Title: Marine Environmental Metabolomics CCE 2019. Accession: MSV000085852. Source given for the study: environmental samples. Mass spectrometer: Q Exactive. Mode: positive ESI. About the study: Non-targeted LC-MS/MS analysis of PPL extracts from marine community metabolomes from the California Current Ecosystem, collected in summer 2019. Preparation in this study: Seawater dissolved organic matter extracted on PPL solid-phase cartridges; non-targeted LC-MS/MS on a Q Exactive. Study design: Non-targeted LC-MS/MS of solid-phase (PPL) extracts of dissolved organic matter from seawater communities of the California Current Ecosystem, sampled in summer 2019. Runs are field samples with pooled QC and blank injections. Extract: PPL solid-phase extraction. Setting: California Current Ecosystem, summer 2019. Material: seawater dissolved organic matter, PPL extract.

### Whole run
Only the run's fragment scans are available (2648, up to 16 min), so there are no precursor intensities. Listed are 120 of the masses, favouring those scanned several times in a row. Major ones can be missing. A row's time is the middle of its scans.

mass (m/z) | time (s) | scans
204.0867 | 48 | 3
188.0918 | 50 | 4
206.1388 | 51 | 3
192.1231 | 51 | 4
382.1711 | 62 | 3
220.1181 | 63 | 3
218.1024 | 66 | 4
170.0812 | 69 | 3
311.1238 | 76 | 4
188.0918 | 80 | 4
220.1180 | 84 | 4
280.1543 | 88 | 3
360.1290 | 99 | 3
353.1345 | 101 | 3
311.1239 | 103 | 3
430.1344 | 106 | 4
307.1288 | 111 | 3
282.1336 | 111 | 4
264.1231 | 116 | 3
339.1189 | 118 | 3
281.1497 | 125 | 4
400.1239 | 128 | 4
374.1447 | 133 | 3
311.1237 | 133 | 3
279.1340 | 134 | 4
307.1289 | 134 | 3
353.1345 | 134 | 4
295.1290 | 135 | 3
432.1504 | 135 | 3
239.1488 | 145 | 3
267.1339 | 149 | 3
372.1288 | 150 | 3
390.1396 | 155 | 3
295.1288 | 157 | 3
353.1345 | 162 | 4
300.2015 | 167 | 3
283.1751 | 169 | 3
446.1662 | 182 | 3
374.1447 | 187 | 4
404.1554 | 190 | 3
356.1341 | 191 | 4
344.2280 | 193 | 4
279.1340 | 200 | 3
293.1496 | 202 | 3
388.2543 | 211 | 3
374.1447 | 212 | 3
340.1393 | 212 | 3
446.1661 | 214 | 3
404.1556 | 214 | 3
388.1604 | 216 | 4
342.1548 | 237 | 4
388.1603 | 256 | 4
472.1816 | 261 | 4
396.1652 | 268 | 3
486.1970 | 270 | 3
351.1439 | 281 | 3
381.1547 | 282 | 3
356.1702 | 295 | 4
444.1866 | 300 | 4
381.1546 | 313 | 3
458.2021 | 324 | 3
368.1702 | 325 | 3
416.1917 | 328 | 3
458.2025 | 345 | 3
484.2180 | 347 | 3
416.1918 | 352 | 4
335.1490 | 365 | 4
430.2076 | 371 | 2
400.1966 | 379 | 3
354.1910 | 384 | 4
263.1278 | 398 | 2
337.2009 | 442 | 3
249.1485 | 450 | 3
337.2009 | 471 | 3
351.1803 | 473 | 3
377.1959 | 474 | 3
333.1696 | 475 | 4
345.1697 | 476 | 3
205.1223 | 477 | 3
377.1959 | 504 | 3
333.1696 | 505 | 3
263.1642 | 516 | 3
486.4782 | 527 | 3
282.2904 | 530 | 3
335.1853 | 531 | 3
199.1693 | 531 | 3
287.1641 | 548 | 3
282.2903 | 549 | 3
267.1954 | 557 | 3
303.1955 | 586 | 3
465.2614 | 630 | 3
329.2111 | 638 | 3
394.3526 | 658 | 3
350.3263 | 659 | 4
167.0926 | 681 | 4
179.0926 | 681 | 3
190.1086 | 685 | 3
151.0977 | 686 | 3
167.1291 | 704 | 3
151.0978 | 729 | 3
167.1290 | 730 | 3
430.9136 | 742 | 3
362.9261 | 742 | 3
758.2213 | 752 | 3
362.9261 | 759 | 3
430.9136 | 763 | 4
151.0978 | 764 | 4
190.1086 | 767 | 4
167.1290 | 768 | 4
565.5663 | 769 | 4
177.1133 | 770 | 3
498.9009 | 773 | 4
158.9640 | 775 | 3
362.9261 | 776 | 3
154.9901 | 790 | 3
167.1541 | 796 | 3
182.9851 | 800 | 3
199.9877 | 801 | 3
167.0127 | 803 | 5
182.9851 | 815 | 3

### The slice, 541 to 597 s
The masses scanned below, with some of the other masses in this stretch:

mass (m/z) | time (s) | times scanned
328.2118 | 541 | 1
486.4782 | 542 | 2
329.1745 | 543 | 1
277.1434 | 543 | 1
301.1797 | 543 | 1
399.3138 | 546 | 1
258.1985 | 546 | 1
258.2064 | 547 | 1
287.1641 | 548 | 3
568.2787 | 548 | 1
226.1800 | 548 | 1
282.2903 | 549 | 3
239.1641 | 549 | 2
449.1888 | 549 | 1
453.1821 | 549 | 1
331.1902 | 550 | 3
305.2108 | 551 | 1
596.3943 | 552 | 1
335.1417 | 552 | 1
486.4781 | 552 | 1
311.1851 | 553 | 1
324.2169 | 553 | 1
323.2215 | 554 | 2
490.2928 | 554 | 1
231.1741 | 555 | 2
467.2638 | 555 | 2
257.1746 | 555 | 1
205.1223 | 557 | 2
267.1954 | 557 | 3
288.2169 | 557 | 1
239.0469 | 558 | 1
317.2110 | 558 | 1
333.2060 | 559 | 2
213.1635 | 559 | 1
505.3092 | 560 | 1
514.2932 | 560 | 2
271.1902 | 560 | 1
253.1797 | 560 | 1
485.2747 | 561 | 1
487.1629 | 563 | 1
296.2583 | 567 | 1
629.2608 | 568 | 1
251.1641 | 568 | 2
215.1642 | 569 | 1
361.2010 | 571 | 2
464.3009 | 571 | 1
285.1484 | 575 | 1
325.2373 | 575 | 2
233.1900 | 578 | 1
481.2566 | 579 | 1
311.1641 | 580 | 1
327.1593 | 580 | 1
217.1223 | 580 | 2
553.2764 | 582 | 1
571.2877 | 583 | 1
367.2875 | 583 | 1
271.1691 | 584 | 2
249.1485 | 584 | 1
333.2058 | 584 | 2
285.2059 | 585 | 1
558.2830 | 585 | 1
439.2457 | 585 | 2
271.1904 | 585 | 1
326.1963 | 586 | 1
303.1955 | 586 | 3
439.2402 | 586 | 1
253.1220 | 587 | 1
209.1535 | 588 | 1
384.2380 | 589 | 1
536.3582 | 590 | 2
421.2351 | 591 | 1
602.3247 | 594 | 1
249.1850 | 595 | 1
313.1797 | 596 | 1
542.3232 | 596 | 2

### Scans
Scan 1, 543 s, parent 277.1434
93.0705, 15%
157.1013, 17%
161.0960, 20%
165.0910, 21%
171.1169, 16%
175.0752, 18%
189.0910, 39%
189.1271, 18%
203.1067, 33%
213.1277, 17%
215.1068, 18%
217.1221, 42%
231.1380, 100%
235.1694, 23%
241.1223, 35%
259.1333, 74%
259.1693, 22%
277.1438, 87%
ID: Ion C16H21O4+, likely [M+H]+ of C16H20O4; structure open.
Assigned peaks:
  277.1438 C16H21O4+ (precursor)
  259.1333 C16H19O3+ loss of H2O
  241.1223 C16H17O2+ loss of 2 H2O
  231.1380 C15H19O2+ loss of CH2O2
  217.1221 C14H17O2+ loss of C2H4O2
  215.1068 C14H15O2+ loss of C2H6O2
  213.1277 C15H17O+ loss of CH2O2 + H2O
  203.1067 C13H15O2+ loss of C3H6O2
  189.0910 C12H13O2+ loss of C4H8O2
  175.0752 C11H11O2+
  171.1169 C13H15+
  165.0910 C10H13O2+
  161.0960 C11H13O+
  157.1013 C12H13+
  93.0705 C7H9+
Candidates, with the chance of each:
  0.21 CC1=C(C)C(=O)C(CCC2(C)CCC(=O)O2)=C(C)C1=O as [M+H]+
  0.16 CC(=CCC1=C(C)C(=O)C(C)=C(C)C1=O)CCC(=O)O as [M+H]+
  0.07 Tocopheronic acid, CC1=C(C)C(=O)C(CCC(C)(O)CCC(=O)O)=C(C)C1=O as [M+H-H2O]+
  0.56 something else

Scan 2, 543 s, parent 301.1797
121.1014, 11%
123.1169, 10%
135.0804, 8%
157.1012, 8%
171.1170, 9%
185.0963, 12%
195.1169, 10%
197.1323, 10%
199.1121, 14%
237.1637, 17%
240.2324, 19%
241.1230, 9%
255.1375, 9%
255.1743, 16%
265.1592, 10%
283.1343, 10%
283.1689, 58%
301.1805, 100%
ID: Composition C19H25O3+; not identified further.
Assigned peaks:
  301.1805 C19H25O3+ (precursor)
  265.1592 C19H21O+ loss of 2 H2O
  255.1743 C18H23O+ loss of CH2O2
  241.1230 C16H17O2+ loss of C3H8O
  237.1637 C18H21+ loss of CH2O2 + H2O
  199.1121 C14H15O+
  197.1323 C15H17+
  195.1169 C15H15+
  185.0963 C13H13O+
  171.1170 C13H15+
  157.1012 C12H13+
  135.0804 C9H11O+
  123.1169 C9H15+

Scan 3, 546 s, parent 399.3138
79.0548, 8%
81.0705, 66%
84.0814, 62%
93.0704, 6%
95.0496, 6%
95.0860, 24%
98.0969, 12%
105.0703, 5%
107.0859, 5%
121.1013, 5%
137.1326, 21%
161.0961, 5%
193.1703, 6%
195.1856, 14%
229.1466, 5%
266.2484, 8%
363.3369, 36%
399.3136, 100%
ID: Small ions: 137.1326 C10H17+, 107.0859 C8H11+, 105.0703 C8H9+, 98.0969 C6H12N+, 95.0860 C7H11+, 95.0496 C6H7O+, 93.0704 C7H9+, 84.0814 C5H10N+, 81.0705 C6H9+, 79.0548 C6H7+. Often a marker: 84.0814 (lysine or pipecolate immonium); isomers are possible. No confident formula. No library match.

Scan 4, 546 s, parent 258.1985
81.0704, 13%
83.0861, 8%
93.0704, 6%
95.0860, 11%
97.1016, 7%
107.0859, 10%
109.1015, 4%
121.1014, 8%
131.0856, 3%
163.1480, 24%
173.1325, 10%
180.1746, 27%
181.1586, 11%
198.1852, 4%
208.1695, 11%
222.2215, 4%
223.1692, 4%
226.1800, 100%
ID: Small ions: 173.1325 C13H17+, 107.0859 C8H11+, 97.1016 C7H13+, 95.0860 C7H11+, 93.0704 C7H9+, 83.0861 C6H11+, 81.0704 C6H9+. No confident formula. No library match.

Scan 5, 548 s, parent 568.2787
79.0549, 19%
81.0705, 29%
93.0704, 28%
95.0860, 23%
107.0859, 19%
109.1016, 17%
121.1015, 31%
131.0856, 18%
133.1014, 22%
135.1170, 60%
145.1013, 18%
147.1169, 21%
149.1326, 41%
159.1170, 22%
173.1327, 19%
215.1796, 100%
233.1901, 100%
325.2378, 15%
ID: Tentatively the lipid SQMG 16:3 (C25H42O11S, [M+NH4]+).
Assigned peaks:
  325.2378 C19H33O4+
  233.1901 C16H25O+
  215.1796 C16H23+
  173.1327 C13H17+
  159.1170 C12H15+
  149.1326 C11H17+
  147.1169 C11H15+
  135.1170 C10H15+
  131.0856 C10H11+
  109.1016 C8H13+
  107.0859 C8H11+
  95.0860 C7H11+
  93.0704 C7H9+
  81.0705 C6H9+
  79.0549 C6H7+

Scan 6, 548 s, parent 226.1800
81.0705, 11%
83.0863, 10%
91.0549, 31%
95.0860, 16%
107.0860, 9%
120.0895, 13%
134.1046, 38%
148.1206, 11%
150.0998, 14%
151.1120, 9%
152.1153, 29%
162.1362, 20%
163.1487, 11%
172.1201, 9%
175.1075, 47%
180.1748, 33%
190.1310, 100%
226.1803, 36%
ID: Ion C13H24NO2+, likely [M+H]+ of C13H23NO2; structure open. Some main peaks are unassigned, so the spectrum may be mixed.

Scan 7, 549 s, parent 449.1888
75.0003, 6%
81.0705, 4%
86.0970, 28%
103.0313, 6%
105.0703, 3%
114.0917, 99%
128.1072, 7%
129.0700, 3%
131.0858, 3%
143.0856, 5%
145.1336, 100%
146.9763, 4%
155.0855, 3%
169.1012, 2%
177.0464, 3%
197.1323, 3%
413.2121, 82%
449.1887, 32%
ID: Small ions: 128.1072 C7H14NO+, 114.0917 C6H12NO+, 86.0970 C5H12N+. Often a marker: 86.0970 (leucine or isoleucine immonium); isomers are possible. No confident formula. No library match.

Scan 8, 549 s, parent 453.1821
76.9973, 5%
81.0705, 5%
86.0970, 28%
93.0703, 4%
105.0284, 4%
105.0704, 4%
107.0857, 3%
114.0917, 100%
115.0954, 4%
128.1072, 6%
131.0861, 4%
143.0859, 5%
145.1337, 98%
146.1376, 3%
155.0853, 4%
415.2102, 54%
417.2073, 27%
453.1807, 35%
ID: Losses from the precursor: HCl to 417.2073. Small ions: 143.0859 C11H11+, 128.1072 C7H14NO+, 114.0917 C6H12NO+, 86.0970 C5H12N+. Often a marker: 86.0970 (leucine or isoleucine immonium); isomers are possible. No confident formula. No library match.

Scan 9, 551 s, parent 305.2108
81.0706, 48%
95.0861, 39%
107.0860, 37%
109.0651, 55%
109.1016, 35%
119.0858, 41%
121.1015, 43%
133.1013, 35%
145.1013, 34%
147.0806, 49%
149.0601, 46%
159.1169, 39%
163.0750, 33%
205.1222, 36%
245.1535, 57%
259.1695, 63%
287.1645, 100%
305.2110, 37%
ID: Composition C19H29O3+; not identified further.
Assigned peaks:
  305.2110 C19H29O3+ (precursor)
  259.1695 C17H23O2+ loss of C2H6O
  205.1222 C13H17O2+
  163.0750 C10H11O2+
  159.1169 C12H15+
  149.0601 C9H9O2+
  147.0806 C10H11O+
  119.0858 C9H11+
  109.1016 C8H13+
  109.0651 C7H9O+
  107.0860 C8H11+
  95.0861 C7H11+
  81.0706 C6H9+

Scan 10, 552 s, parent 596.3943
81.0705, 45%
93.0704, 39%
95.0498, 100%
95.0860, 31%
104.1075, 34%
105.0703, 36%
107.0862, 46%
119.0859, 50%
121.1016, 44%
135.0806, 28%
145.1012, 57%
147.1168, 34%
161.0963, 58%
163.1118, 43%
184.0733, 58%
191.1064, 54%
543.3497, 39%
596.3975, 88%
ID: Formula candidates: C36H54NO6+, score 0.79. If C36H54NO6+: assigned ions: 543.3497 C36H47O4+, 191.1064 C12H15O2+, 163.1118 C11H15O+, 161.0963 C11H13O+, 147.1168 C11H15+, 135.0806 C9H11O+, 119.0859 C9H11+, 107.0862 C8H11+, 105.0703 C8H9+, 104.1075 C5H14NO+, 95.0860 C7H11+, 95.0498 C6H7O+, 93.0704 C7H9+, 81.0705 C6H9+. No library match.

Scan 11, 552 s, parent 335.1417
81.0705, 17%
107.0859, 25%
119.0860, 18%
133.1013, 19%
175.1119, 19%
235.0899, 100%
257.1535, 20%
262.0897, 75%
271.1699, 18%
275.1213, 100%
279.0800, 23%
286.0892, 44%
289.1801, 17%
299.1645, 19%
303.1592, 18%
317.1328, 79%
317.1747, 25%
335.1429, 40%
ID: Losses from the precursor: H2O to 317.1328, C4H8 to 279.0800, C2H4O2 to 275.1213. Small ions: 119.0860 C9H11+, 107.0859 C8H11+, 81.0705 C6H9+. Formula candidates: C17H23N2O3S+, score 0.21. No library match.

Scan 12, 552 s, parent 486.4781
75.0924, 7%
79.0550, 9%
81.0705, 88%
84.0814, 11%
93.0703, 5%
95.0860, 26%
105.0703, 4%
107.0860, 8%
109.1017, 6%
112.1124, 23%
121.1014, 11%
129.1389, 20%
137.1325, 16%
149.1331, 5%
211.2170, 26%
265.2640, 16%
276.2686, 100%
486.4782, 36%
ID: Ion C32H60N3+, likely [M+H]+ of C32H59N3; structure open.
Assigned peaks:
  486.4782 C32H60N3+ (precursor)
  276.2686 C19H34N+
  265.2640 C17H33N2+
  211.2170 C13H27N2+
  149.1331 C11H17+
  137.1325 C10H17+
  129.1389 C7H17N2+
  112.1124 C7H14N+
  109.1017 C8H13+
  107.0860 C8H11+
  105.0703 C8H9+
  95.0860 C7H11+
  93.0703 C7H9+
  84.0814 C5H10N+
  81.0705 C6H9+
  79.0550 C6H7+
  75.0924 C3H11N2+
Candidates for C32H59N3 [M+H]+, with the chance of each:
  0.07 CC(C)=CCCC(C)=CCCC(C)=CCNCCCCNCCCNCC=C(C)CCC=C(C)C (in silico)
  0.03 CC(C)=CCCC(C)=CCCC(C)=CCNCCCCN(CC=C(C)CCC=C(C)C)CCCN (in silico)
  0.90 something else

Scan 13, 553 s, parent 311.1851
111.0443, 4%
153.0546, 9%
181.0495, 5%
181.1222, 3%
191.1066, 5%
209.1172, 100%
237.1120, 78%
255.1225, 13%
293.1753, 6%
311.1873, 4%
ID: Ion C17H27O5+, likely [M+H]+ of C17H26O5; structure open.
Assigned peaks:
  311.1873 C17H27O5+ (precursor)
  293.1753 C17H25O4+ loss of H2O
  237.1120 C13H17O4+ loss of C4H10O
  209.1172 C12H17O3+
  191.1066 C12H15O2+
  181.0495 C9H9O4+
  153.0546 C8H9O3+
  111.0443 C6H7O2+

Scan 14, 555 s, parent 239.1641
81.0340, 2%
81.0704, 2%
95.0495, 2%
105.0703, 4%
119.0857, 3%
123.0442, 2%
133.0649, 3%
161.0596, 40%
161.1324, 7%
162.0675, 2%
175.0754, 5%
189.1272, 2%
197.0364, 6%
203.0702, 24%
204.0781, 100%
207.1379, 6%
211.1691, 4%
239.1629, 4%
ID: Composition C14H23O3+; not identified further. This scan alone may not settle the call.

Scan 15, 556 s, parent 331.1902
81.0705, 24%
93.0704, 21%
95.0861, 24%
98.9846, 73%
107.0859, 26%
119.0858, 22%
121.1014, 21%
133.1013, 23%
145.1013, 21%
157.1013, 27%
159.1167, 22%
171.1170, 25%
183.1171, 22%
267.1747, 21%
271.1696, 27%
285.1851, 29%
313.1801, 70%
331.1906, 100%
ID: Composition C20H27O4+; not identified further.
Assigned peaks:
  331.1906 C20H27O4+ (precursor)
  313.1801 C20H25O3+ loss of H2O
  285.1851 C19H25O2+ loss of CH2O2
  271.1696 C18H23O2+ loss of C2H4O2
  267.1747 C19H23O+ loss of CH2O2 + H2O
  183.1171 C14H15+
  171.1170 C13H15+
  159.1167 C12H15+
  157.1013 C12H13+
  119.0858 C9H11+
  107.0859 C8H11+
  95.0861 C7H11+
  93.0704 C7H9+
  81.0705 C6H9+

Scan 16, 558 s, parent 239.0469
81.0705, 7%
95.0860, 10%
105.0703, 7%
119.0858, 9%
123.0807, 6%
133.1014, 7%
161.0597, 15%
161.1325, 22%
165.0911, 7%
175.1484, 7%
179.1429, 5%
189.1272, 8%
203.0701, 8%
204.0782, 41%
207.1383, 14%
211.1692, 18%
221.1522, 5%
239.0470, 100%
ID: Losses from the precursor: HCl to 203.0701. Small ions: 123.0807 C8H11O+, 119.0858 C9H11+, 105.0703 C8H9+, 95.0860 C7H11+, 81.0705 C6H9+. No confident formula. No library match.

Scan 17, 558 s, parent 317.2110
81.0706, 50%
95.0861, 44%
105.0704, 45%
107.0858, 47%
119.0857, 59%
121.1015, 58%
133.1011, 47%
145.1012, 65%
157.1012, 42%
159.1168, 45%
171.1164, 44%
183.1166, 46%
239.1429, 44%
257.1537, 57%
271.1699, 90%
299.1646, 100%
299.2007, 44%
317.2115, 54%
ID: Composition C20H29O3+; not identified further.
Assigned peaks:
  317.2115 C20H29O3+ (precursor)
  299.2007 C20H27O2+ loss of H2O
  271.1699 C18H23O2+ loss of C2H6O
  257.1537 C17H21O2+ loss of C3H8O
  183.1166 C14H15+
  159.1168 C12H15+
  157.1012 C12H13+
  119.0857 C9H11+
  107.0858 C8H11+
  105.0704 C8H9+
  95.0861 C7H11+
  81.0706 C6H9+

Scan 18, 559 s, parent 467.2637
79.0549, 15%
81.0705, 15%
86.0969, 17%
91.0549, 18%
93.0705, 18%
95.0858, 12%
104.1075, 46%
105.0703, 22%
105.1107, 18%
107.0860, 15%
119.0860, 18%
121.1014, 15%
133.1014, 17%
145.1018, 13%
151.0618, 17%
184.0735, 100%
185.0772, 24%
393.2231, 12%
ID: Small ions: 151.0618 C6H7N4O+, 119.0860 C9H11+, 107.0860 C8H11+, 105.0703 C8H9+, 104.1075 C5H14NO+, 95.0858 C7H11+, 93.0705 C7H9+, 91.0549 C7H7+, 86.0969 C5H12N+, 81.0705 C6H9+, 79.0549 C6H7+. Often a marker: 104.1075 (choline), 91.0549 (benzyl or tropylium); isomers are possible. No confident formula. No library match.

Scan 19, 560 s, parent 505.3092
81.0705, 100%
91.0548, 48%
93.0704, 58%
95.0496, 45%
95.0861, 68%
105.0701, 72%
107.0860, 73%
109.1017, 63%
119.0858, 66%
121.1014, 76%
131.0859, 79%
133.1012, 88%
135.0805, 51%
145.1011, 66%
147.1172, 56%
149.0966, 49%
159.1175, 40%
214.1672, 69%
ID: Small ions: 159.1175 C12H15+, 149.0966 C10H13O+, 147.1172 C11H15+, 131.0859 C10H11+, 119.0858 C9H11+, 109.1017 C8H13+, 107.0860 C8H11+, 105.0701 C8H9+, 95.0861 C7H11+, 95.0496 C6H7O+, 93.0704 C7H9+, 91.0548 C7H7+, 81.0705 C6H9+. Often a marker: 91.0548 (benzyl or tropylium); isomers are possible. Formula candidates: C36H41O2+, score 0.24. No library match.

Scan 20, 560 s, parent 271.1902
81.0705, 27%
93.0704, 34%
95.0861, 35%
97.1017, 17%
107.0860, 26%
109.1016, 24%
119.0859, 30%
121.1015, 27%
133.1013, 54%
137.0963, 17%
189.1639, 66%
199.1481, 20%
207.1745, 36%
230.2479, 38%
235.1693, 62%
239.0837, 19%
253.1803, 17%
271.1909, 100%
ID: Losses from the precursor: H2O to 253.1803, 2 H2O to 235.1693, CH2O2 + H2O to 207.1745. Small ions: 137.0963 C9H13O+, 109.1016 C8H13+, 107.0860 C8H11+, 97.1017 C7H13+, 95.0861 C7H11+, 93.0704 C7H9+, 81.0705 C6H9+. No confident formula. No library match.

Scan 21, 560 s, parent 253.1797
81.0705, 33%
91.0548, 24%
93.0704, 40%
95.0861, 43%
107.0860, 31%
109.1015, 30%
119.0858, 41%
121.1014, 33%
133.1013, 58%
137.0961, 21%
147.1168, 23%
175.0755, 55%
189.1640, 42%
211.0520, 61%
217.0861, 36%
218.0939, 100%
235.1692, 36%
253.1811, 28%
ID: Composition C15H25O3+; not identified further.
Assigned peaks:
  253.1811 C15H25O3+ (precursor)
  235.1692 C15H23O2+ loss of H2O
  189.1640 C14H21+ loss of CH2O2 + H2O
  147.1168 C11H15+
  137.0961 C9H13O+
  119.0858 C9H11+
  109.1015 C8H13+
  107.0860 C8H11+
  95.0861 C7H11+
  93.0704 C7H9+
  91.0548 C7H7+
  81.0705 C6H9+

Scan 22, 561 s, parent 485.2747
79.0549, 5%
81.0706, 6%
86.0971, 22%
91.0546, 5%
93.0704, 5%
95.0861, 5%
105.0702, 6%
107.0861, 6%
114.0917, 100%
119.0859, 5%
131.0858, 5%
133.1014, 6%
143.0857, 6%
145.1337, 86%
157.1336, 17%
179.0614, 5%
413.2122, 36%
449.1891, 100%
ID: Small ions: 143.0857 C11H11+, 131.0858 C10H11+, 119.0859 C9H11+, 114.0917 C6H12NO+, 107.0861 C8H11+, 105.0702 C8H9+, 93.0704 C7H9+, 86.0971 C5H12N+, 81.0706 C6H9+. Often a marker: 86.0971 (leucine or isoleucine immonium); isomers are possible. No confident formula. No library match.

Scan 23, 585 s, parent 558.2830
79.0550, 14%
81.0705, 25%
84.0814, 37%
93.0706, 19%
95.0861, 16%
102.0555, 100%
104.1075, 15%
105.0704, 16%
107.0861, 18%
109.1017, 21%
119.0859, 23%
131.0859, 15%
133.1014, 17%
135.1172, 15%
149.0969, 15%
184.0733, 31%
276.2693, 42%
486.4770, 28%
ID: Formula candidates: C27H45NO9P+, score 0.54. The first would be C27H44NO9P as [M+H]+. If C27H45NO9P+: assigned ions: 276.2693 C19H34N+, 184.0733 C5H15NO4P+, 149.0969 C10H13O+, 135.1172 C10H15+, 131.0859 C10H11+, 119.0859 C9H11+, 109.1017 C8H13+, 107.0861 C8H11+, 105.0704 C8H9+, 104.1075 C5H14NO+, 102.0555 C4H8NO2+, 95.0861 C7H11+, 93.0706 C7H9+, 84.0814 C5H10N+, 81.0705 C6H9+, 79.0550 C6H7+. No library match.

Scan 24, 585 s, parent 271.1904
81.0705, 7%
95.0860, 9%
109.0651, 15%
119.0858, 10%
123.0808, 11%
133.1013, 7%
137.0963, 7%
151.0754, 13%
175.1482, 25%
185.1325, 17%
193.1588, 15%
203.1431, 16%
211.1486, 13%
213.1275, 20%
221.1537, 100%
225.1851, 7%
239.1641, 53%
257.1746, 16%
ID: Tentatively the lipid FA 14:2;O2 methyl ester (C15H26O4, [M+H]+).
Assigned peaks:
  239.1641 C14H23O3+ loss of CH4O
  225.1851 C14H25O2+ loss of CH2O2
  221.1537 C14H21O2+
  203.1431 C14H19O+
  193.1588 C13H21O+ loss of C2H6O3
  185.1325 C14H17+
  175.1482 C13H19+
  137.0963 C9H13O+
  123.0808 C8H11O+
  119.0858 C9H11+
  109.0651 C7H9O+
  95.0860 C7H11+
  81.0705 C6H9+

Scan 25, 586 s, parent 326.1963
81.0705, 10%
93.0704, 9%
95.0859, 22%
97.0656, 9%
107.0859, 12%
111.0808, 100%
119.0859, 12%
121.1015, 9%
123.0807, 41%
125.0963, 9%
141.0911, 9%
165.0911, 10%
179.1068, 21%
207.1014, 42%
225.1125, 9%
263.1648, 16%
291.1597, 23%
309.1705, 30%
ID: Ion C17H28NO5+, likely [M+NH4]+ of C17H24O5; structure open.
Assigned peaks:
  309.1705 C17H25O5+ loss of NH3
  291.1597 C17H23O4+ loss of H2O + NH3
  263.1648 C16H23O3+ loss of CH5NO2
  225.1125 C12H17O4+
  207.1014 C12H15O3+
  179.1068 C11H15O2+
  165.0911 C10H13O2+
  141.0911 C8H13O2+
  125.0963 C8H13O+
  123.0807 C8H11O+
  119.0859 C9H11+
  111.0808 C7H11O+
  107.0859 C8H11+
  97.0656 C6H9O+
  95.0859 C7H11+
  93.0704 C7H9+
  81.0705 C6H9+

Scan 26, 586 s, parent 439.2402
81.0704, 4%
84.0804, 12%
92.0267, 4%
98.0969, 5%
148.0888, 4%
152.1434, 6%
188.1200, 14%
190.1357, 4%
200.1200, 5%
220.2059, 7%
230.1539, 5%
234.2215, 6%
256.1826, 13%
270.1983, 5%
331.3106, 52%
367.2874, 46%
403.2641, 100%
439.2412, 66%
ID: Losses from the precursor: HCl to 403.2641. Small ions: 152.1434 C10H18N+, 98.0969 C6H12N+. No confident formula. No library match.

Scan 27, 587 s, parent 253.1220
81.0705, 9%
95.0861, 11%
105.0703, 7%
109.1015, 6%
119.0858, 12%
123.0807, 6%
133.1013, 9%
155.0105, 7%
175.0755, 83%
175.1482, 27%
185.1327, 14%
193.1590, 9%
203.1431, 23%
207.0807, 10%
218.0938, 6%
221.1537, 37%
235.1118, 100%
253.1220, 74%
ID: Ion C17H17O2+, likely [M+H]+ of C17H16O2; structure open.
Assigned peaks:
  253.1220 C17H17O2+ (precursor)
  235.1118 C17H15O+ loss of H2O
  207.0807 C15H11O+ loss of C2H6O
  175.0755 C11H11O2+ loss of C6H6
  123.0807 C8H11O+
  119.0858 C9H11+
  105.0703 C8H9+
  95.0861 C7H11+
  81.0705 C6H9+

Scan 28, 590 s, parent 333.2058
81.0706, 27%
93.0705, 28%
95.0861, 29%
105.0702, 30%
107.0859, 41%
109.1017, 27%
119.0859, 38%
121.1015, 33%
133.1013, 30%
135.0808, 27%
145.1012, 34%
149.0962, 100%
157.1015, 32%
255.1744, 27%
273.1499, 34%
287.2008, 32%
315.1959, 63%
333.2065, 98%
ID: Composition C20H29O4+; not identified further.
Assigned peaks:
  333.2065 C20H29O4+ (precursor)
  315.1959 C20H27O3+ loss of H2O
  287.2008 C19H27O2+ loss of CH2O2
  273.1499 C17H21O3+ loss of C3H8O
  255.1744 C18H23O+ loss of C2H6O3
  157.1015 C12H13+
  149.0962 C10H13O+
  135.0808 C9H11O+
  119.0859 C9H11+
  109.1017 C8H13+
  107.0859 C8H11+
  105.0702 C8H9+
  95.0861 C7H11+
  93.0705 C7H9+
  81.0706 C6H9+

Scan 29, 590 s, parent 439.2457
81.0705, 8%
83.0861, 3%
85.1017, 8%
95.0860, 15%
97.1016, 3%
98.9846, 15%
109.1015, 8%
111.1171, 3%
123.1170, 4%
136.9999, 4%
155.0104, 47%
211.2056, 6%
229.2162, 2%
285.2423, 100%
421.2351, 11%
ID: Composition C20H40O8P+; not identified further.

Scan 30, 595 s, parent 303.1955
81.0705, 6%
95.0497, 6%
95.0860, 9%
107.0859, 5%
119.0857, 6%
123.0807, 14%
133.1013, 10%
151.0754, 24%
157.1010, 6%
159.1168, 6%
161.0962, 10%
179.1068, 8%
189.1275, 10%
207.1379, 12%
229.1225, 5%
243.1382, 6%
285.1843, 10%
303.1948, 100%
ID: Composition C19H27O3+; not identified further.
Assigned peaks:
  303.1948 C19H27O3+ (precursor)
  243.1382 C16H19O2+ loss of C3H8O
  229.1225 C15H17O2+ loss of C4H10O
  207.1379 C13H19O2+ loss of C6H8O
  189.1275 C13H17O+
  179.1068 C11H15O2+
  161.0962 C11H13O+
  159.1168 C12H15+
  157.1010 C12H13+
  151.0754 C9H11O2+
  123.0807 C8H11O+
  119.0857 C9H11+
  107.0859 C8H11+
  95.0860 C7H11+
  95.0497 C6H7O+
  81.0705 C6H9+

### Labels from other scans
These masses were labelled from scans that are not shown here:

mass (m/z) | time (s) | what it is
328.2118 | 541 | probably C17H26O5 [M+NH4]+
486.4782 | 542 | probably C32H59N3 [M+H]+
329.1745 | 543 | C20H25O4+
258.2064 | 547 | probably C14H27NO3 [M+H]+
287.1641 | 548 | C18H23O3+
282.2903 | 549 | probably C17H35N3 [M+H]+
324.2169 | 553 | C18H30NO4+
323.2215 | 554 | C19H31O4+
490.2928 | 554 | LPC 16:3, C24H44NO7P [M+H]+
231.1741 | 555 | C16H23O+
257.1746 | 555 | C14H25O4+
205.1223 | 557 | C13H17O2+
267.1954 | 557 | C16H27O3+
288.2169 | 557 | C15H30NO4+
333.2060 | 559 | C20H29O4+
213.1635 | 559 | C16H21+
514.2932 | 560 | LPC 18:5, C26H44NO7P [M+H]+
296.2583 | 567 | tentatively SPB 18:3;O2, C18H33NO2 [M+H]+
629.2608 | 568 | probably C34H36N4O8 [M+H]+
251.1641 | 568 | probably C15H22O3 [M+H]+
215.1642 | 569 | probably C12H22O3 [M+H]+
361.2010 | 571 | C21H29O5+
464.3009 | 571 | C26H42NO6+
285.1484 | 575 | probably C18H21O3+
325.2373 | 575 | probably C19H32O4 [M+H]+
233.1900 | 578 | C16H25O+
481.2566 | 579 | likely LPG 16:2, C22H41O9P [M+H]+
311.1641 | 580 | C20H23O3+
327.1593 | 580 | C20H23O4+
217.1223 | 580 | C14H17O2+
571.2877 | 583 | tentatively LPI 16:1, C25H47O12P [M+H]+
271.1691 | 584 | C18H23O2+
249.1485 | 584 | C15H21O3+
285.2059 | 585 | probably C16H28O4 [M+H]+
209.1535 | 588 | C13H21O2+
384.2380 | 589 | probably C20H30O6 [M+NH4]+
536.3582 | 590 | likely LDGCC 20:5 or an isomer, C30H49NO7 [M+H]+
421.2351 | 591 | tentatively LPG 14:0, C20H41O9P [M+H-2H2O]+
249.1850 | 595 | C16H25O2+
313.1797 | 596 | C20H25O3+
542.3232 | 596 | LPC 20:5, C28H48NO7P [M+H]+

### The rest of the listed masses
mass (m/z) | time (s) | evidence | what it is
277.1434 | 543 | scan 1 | probably C16H20O4 [M+H]+
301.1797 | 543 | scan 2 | C19H25O3+
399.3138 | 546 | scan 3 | not assigned
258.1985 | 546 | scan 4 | not assigned
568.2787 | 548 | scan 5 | tentatively SQMG 16:3, C25H42O11S [M+NH4]+
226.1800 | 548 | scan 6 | probably C13H23NO2 [M+H]+ (the spectrum may be mixed)
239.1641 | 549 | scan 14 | probably C14H23O3+
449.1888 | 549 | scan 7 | not assigned
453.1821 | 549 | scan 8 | not assigned
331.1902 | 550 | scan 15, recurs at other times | C20H27O4+ (perhaps background, or a peak's tail)
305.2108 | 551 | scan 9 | C19H29O3+
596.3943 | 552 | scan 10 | not assigned
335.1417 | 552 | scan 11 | not assigned
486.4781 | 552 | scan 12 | probably C32H59N3 [M+H]+
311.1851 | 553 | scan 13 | probably C17H26O5 [M+H]+
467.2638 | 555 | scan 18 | not assigned
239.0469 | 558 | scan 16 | not assigned
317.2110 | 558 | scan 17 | C20H29O3+
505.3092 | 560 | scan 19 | not assigned
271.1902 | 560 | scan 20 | not assigned
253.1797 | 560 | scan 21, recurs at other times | C15H25O3+ (perhaps background, or a peak's tail)
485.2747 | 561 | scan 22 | not assigned
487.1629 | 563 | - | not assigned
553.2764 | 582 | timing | probably [M+H-H2O]+ of the molecule that gives 571.2877 (tentatively LPI 16:1)
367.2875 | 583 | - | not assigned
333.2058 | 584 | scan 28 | C20H29O4+
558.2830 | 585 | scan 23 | not assigned
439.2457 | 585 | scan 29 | probably C20H40O8P+
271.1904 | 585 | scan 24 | tentatively FA 14:2;O2 methyl ester, C15H26O4 [M+H]+
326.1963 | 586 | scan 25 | probably C17H24O5 [M+NH4]+
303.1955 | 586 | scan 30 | C19H27O3+
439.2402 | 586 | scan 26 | not assigned
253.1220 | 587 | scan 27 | probably C17H16O2 [M+H]+
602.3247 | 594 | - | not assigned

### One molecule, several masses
- At 583 s, 2 masses probably come from one molecule, tentatively LPI 16:1 (C25H47O12P): 571.2877 [M+H]+ and 553.2764 [M+H-H2O]+.